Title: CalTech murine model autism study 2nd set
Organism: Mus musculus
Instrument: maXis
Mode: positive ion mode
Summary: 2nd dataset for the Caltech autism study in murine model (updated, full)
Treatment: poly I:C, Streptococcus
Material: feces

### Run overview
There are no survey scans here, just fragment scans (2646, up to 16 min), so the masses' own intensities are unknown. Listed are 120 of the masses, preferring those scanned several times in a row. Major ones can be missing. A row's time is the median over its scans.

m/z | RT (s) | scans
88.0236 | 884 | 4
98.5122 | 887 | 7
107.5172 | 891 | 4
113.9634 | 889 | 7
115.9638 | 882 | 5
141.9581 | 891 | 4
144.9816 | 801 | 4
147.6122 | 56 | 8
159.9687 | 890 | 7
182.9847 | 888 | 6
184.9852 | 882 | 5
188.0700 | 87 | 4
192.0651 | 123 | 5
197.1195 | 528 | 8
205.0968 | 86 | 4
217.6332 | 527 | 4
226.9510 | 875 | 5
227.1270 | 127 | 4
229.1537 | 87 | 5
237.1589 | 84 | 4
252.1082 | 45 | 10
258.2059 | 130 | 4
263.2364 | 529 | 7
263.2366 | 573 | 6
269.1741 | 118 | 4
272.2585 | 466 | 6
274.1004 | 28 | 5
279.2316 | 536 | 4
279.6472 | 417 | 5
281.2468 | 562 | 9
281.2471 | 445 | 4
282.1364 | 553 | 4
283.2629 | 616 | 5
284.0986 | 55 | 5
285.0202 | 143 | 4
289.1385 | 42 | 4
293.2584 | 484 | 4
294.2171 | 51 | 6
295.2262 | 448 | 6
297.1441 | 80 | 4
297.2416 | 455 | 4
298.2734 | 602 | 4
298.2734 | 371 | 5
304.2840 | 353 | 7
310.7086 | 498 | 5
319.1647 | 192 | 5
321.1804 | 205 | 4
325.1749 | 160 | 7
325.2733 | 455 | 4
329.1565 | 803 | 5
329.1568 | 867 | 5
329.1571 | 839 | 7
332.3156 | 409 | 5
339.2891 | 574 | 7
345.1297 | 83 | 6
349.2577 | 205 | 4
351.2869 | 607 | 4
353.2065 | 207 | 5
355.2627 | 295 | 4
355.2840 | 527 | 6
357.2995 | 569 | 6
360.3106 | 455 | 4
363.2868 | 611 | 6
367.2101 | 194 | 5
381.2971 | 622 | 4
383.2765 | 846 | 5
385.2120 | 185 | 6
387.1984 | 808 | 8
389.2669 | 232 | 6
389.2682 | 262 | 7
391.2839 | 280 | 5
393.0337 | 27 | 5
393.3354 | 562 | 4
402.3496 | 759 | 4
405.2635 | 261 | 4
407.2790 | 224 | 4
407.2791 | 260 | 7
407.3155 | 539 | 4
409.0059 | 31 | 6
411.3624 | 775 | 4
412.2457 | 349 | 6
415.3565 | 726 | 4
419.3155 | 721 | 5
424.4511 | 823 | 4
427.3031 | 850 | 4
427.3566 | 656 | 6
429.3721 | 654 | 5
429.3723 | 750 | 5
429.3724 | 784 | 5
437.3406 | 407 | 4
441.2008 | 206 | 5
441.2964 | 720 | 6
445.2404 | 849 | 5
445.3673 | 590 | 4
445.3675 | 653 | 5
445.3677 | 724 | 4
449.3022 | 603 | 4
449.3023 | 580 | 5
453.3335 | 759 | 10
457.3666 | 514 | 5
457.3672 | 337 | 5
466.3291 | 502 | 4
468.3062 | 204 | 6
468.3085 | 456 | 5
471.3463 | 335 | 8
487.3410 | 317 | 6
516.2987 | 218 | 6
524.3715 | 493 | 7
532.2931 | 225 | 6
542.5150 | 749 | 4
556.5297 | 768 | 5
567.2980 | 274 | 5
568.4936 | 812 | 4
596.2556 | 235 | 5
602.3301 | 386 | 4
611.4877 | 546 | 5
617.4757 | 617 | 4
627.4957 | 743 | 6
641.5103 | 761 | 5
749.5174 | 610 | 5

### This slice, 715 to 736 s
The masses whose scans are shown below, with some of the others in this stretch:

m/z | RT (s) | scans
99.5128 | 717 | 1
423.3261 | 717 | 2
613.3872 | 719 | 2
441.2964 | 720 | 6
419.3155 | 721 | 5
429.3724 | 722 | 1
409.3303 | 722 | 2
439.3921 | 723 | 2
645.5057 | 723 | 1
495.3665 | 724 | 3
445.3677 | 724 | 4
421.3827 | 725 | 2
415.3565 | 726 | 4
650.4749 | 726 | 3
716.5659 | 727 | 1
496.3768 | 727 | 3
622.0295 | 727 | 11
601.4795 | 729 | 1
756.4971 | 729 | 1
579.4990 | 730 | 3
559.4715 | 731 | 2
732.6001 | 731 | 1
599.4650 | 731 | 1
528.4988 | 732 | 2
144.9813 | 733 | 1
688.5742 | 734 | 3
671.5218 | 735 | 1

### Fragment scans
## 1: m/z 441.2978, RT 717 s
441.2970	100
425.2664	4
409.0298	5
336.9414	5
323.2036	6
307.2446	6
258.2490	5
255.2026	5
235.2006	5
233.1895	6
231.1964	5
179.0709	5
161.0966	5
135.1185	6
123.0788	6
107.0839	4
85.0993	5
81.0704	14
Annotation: Tentatively Maxacalcitol, C=C1C(=CC=C2CCCC3(C)C2CCC3C(C)OCCC(C)(C)O)CC(O)CC1O (C26H42O4, [M+Na]+).

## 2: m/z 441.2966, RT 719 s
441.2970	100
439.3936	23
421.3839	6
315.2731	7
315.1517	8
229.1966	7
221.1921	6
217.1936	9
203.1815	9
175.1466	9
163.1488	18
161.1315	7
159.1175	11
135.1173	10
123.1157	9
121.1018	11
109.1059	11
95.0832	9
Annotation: Tentative composition C26H42NaO4+.

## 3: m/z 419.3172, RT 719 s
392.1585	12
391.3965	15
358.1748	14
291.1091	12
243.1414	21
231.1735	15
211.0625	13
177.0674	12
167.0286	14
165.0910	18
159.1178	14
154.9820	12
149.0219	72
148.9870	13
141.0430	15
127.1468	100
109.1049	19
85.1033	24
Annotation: Appears at about the same time as scan 1, and the two masses fit one molecule, C26H42O4, as [M+Na]+ there and [M+H]+ here. That would make the ion C26H43O4+.

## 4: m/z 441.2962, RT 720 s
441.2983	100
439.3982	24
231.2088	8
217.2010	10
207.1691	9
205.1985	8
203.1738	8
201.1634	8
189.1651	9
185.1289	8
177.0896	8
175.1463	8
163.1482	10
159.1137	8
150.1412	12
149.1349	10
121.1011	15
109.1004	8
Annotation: Tentative composition C26H42NaO4+. This scan alone may not settle the call.

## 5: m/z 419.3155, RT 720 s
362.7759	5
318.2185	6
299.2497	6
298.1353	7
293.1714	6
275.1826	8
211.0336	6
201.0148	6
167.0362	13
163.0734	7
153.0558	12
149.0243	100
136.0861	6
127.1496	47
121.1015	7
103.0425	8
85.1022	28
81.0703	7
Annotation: Appears at about the same time as scan 1, and together they fit one molecule, C26H42O4, as [M+Na]+ there and [M+H]+ here. That would make the ion C26H43O4+.

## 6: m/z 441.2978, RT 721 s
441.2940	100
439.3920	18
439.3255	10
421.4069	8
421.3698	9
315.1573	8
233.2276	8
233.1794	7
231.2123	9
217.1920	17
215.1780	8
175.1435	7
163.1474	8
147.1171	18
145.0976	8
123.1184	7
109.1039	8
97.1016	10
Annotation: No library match. Formula: undetermined. Low-mass fragments fit 163.1474 C12H19+, 147.1171 C11H15+, 97.1016 C7H13+.

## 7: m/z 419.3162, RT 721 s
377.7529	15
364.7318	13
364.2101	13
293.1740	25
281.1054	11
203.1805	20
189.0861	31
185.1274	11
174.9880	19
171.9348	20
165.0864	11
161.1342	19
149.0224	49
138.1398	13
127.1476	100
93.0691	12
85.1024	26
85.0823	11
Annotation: Appears at about the same time as scan 1, and the two masses fit one molecule, C26H42O4, as [M+Na]+ there and [M+H]+ here. So this ion is probably C26H43O4+.

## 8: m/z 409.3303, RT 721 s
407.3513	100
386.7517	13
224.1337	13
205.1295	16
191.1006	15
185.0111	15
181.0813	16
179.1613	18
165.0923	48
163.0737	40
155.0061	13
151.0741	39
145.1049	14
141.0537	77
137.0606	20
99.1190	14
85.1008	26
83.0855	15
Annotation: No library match. Formula: undetermined. Low-mass fragments fit 85.1008 C6H13+, 83.0855 C6H11+.

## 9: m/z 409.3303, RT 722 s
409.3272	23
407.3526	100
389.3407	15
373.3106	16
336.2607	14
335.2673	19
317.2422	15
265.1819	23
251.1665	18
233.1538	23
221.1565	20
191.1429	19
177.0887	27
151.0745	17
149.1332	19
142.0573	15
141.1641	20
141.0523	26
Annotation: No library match. Formula: undetermined. Low-mass fragments fit 141.1641 C10H21+.

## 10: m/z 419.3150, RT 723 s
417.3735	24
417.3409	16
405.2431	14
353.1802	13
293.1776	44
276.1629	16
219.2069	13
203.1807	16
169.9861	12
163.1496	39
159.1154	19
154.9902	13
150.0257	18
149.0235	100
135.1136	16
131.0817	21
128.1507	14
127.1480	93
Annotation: Appears at about the same time as scan 1, and the two masses fit one molecule, C26H42O4, as [M+Na]+ there and [M+H]+ here. The ion is then C26H43O4+.

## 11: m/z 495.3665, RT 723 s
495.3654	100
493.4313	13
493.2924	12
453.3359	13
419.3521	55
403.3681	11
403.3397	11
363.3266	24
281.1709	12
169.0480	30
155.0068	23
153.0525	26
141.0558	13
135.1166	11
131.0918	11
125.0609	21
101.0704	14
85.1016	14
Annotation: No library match. Formula: undetermined. Low-mass fragments fit 135.1166 C10H15+, 101.0704 C4H9N2O+, 85.1016 C6H13+.

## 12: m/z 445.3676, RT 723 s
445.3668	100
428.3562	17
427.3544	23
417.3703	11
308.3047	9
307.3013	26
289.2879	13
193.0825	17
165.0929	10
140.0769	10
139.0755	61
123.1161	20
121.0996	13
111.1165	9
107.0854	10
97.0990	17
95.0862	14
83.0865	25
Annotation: Tentative composition C29H49O3+.

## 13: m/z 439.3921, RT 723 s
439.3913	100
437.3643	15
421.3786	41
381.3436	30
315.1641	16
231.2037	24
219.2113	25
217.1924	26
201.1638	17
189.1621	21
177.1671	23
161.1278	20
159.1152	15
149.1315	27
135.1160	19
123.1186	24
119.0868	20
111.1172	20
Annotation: Tentative composition C31H51O+.

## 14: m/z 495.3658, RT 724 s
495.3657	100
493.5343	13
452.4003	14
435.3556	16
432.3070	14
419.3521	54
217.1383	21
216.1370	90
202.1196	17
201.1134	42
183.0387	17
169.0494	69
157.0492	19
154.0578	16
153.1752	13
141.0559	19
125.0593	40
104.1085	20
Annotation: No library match. Formula: undetermined. Low-mass fragments fit 169.0494 C8H9O4+, 125.0593 C7H9O2+.

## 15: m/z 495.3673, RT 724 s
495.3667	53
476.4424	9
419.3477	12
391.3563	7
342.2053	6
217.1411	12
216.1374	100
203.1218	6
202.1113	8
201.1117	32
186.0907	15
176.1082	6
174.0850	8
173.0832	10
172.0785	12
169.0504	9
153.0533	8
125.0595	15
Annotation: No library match. Formula: undetermined. Low-mass fragments fit 169.0504 C9H5N4+, 125.0595 C7H9O2+.

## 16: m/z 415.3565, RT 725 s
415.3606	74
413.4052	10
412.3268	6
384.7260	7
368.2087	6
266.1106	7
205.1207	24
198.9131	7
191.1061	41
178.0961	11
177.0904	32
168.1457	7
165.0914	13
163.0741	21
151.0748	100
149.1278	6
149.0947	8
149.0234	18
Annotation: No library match. Formula candidates: C28H47O2+ 0.89. If C28H47O2+: assigned product ions: 191.1061 C12H15O2+, 177.0904 C11H13O2+, 165.0914 C10H13O2+, 151.0748 C9H11O2+.

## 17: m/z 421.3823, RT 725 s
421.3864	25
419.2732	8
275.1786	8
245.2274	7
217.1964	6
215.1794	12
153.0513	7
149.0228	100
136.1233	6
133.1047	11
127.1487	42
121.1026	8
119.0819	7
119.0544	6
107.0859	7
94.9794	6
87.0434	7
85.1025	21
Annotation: Tentative composition C31H49+. Another ion of the same compound would help confirm this. Much of the strong signal is not assigned to this ion.

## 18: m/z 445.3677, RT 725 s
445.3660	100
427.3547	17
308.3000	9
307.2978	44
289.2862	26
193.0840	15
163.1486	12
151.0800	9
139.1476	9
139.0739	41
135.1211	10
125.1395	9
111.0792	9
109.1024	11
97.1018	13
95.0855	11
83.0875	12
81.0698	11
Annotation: Tentative composition C29H49O3+.

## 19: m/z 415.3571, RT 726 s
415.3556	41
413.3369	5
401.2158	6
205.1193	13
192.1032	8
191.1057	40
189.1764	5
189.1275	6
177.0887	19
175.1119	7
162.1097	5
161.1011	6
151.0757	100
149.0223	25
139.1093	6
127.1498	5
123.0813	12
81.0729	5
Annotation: Likely formula C28H46O2 ([M+H]+, ion C28H47O2+). Confidence 0.81.
Peak formulas, by exact mass: 151.0757 C9H11O2+; 175.1119 C12H15O+; 189.1275 C13H17O+; 191.1057 C12H15O2+; 415.3556 C28H47O2+ precursor
Chance of each structure for C28H46O2 [M+H]+: 14% CC(=CCCC1(C)CCc2cc(O)c(C)c(C)c2O1)CCCC(C)CCCC(C)C; 13% CC(=CCCC(C)CCCC1(C)CCc2cc(O)c(C)c(C)c2O1)CCCC(C)C; 13% CC(C)=CCCC(C)CCCC(C)CCCC1(C)CCc2cc(O)c(C)c(C)c2O1; 10% CC(=CCCC(C)CCCC1(C)CCc2c(C)c(O)cc(C)c2O1)CCCC(C)C; 8% CC(=CCCC1(C)CCc2c(C)c(O)cc(C)c2O1)CCCC(C)CCCC(C)C; 42% something else

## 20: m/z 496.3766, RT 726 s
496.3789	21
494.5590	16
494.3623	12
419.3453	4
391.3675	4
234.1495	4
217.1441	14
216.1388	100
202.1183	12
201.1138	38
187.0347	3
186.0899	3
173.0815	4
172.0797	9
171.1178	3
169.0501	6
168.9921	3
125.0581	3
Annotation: Tentative composition C32H50NO3+. This scan alone may not settle the call. Confidence 0.79.
Peak formulas, by exact mass: 201.1138 C13H15NO+•; 216.1388 C14H18NO+; 234.1495 C14H20NO2+; 496.3789 C32H50NO3+ precursor

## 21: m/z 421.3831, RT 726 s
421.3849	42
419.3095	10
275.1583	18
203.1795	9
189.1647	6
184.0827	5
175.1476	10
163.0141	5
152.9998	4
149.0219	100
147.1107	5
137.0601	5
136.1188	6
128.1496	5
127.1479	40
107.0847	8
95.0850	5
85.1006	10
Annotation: Tentative composition C31H49+. Another ion of the same compound would help confirm this. Much of the strong signal is not assigned to this ion.

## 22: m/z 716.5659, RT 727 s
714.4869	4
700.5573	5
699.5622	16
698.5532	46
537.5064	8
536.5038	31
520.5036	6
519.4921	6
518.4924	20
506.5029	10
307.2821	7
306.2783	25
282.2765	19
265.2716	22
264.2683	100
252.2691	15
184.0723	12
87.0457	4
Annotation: Likely formula C40H77NO9 ([M+H]+, ion C40H78NO9+). Confidence 0.96.
Peak formulas, by exact mass: 252.2691 C17H34N+; 264.2683 C18H34N+; 306.2783 C20H36NO+; 518.4924 C34H64NO2+; 519.4921 C38H63+; 536.5038 C34H66NO3+; 698.5532 C40H76NO8+

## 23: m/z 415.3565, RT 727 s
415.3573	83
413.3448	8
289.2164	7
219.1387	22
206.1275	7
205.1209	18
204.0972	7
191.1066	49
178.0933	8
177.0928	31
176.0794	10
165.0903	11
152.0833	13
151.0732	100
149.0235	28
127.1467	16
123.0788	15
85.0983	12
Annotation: Tentative composition C28H47O2+.

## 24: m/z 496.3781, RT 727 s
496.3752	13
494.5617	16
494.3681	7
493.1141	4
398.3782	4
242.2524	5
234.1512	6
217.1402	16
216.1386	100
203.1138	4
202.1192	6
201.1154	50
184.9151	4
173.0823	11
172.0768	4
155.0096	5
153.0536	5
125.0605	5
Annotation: Tentative composition C32H50NO3+. This scan alone may not settle the call. Confidence 0.81.
Peak formulas, by exact mass: 153.0536 C8H9O3+; 201.1154 C13H15NO+•; 216.1386 C14H18NO+; 496.3752 C32H50NO3+ precursor

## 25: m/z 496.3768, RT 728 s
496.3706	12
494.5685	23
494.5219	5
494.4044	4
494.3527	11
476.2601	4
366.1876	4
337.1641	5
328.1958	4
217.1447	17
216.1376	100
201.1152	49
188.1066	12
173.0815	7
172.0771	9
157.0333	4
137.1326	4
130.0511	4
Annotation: Tentative composition C32H50NO3+. This scan alone may not settle the call. Confidence 0.75.
Peak formulas, by exact mass: 137.1326 C10H17+; 188.1066 C12H14NO+; 201.1152 C13H15NO+•; 216.1376 C14H18NO+

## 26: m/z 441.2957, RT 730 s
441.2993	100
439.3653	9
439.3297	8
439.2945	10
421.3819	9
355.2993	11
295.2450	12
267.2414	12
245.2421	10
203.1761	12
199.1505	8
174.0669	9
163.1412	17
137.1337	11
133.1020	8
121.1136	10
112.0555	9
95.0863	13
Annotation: Tentative composition C26H42NaO4+. This scan alone may not settle the call.

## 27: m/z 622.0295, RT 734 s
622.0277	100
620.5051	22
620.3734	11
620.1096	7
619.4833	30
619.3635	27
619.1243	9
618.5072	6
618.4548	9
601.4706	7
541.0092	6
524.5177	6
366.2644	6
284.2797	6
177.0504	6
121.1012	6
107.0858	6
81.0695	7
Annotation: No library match. Formula: undetermined. Low-mass fragments fit 121.1012 C9H13+, 107.0858 C8H11+, 81.0695 C6H9+.

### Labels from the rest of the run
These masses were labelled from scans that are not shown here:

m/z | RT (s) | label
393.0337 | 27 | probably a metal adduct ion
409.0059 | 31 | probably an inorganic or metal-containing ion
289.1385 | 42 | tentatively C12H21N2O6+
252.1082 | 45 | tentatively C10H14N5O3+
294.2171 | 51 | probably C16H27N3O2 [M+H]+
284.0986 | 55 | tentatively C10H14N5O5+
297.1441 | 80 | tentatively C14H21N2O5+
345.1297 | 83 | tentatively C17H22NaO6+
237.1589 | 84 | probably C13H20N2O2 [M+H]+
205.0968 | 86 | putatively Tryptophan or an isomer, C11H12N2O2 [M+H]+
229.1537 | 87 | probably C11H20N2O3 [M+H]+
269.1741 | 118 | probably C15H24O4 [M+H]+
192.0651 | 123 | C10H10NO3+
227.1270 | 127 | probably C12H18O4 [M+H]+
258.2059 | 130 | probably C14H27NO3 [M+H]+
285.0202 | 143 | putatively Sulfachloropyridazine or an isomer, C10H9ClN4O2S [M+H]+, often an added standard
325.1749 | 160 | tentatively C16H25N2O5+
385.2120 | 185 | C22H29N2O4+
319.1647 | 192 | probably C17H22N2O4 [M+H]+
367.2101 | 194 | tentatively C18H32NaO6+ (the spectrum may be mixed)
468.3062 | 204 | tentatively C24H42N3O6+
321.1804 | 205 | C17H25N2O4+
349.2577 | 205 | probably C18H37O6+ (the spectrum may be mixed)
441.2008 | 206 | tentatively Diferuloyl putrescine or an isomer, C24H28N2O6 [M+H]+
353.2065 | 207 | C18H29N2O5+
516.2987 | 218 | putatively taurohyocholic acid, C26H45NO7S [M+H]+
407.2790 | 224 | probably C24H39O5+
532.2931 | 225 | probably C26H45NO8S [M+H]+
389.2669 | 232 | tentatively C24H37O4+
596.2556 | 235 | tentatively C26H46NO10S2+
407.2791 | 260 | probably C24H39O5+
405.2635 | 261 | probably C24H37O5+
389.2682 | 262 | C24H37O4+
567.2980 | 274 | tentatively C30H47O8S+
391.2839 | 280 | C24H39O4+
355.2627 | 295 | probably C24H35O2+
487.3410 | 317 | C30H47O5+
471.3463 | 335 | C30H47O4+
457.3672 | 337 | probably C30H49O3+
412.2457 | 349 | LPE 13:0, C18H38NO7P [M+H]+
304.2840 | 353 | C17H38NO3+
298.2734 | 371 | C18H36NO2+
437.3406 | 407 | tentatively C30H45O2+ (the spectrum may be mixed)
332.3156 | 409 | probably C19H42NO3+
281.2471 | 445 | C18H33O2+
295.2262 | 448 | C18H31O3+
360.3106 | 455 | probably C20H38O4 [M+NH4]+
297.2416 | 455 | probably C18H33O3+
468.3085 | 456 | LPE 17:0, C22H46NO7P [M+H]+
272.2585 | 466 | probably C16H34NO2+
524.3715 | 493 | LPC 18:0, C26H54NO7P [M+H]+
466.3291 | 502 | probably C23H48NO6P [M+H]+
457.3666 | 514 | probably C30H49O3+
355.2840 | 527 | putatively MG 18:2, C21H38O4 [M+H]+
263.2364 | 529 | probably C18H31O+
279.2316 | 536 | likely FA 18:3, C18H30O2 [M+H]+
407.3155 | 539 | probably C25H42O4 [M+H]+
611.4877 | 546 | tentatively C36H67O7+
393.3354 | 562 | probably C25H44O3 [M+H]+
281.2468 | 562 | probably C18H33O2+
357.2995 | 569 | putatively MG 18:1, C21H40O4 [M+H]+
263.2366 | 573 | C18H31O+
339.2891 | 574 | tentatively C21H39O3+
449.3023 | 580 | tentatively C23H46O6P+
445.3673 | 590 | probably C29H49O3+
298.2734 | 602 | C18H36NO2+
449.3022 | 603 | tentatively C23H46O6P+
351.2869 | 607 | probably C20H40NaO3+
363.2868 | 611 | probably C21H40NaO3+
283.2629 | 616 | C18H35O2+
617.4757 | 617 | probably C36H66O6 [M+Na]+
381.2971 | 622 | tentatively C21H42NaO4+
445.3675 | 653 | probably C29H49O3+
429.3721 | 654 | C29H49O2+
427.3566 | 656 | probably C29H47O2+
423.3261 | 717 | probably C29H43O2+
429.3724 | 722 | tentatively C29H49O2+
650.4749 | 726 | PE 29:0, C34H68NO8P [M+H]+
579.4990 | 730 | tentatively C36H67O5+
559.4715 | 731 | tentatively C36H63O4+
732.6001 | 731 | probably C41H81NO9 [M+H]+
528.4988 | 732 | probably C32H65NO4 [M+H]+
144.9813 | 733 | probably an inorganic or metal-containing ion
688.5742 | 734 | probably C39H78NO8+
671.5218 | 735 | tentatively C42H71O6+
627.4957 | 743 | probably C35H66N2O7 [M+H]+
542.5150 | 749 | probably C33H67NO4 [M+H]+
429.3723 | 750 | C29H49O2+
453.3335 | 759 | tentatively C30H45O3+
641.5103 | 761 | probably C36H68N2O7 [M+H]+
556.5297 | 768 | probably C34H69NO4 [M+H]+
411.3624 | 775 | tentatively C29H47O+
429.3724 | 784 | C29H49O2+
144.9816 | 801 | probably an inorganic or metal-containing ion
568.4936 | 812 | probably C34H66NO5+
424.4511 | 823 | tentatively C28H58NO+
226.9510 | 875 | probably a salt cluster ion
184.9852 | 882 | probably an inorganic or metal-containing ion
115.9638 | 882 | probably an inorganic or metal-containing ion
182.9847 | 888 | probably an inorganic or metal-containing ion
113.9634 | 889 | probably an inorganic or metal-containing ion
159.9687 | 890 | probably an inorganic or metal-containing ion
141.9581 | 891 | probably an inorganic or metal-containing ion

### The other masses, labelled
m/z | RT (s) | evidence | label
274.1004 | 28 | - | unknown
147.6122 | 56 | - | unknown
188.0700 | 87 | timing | probably [M+H-NH3]+ of the molecule that gives 205.0968 (putatively Tryptophan or an isomer)
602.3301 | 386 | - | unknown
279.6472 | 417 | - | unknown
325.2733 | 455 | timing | probably [M+H-H2O]+ of the molecule that gives 360.3106 (C20H38O4)
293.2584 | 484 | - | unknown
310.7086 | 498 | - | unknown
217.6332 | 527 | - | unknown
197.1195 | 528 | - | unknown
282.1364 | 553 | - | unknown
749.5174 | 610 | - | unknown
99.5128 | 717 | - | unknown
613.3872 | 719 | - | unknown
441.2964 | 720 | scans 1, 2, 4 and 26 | tentatively Maxacalcitol, C26H42O4 [M+Na]+
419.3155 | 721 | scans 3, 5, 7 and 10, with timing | probably [M+H]+ of the molecule that gives 441.2964 (tentatively Maxacalcitol)
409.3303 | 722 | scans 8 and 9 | unknown
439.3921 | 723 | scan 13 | tentatively C31H51O+
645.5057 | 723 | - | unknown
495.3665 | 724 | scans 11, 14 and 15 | unknown
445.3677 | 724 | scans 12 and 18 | tentatively C29H49O3+
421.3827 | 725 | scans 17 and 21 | tentatively C31H49+ (the spectrum may be mixed)
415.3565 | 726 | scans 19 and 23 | probably C28H46O2 [M+H]+
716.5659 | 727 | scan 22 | probably C40H77NO9 [M+H]+
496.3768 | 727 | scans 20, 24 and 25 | tentatively C32H50NO3+
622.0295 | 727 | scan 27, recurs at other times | unknown (perhaps background, or a peak's tail)
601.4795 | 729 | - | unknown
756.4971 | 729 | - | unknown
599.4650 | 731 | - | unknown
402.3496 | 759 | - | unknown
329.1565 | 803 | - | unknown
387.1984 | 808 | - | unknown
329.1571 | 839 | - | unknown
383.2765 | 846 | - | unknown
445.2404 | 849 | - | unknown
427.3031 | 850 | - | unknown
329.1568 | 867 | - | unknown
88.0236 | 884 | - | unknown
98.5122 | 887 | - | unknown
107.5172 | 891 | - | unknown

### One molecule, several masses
- At 86 s, 2 masses probably come from one molecule, putatively Tryptophan or an isomer (C11H12N2O2): 205.0968 [M+H]+ and 188.0700 [M+H-NH3]+.
- At 455 s, 2 masses probably come from one molecule, C20H38O4: 360.3106 [M+NH4]+ and 325.2733 [M+H-H2O]+.
- At 720 s, 2 masses probably come from one molecule, tentatively Maxacalcitol (C26H42O4): 441.2964 [M+Na]+ and 419.3155 [M+H]+.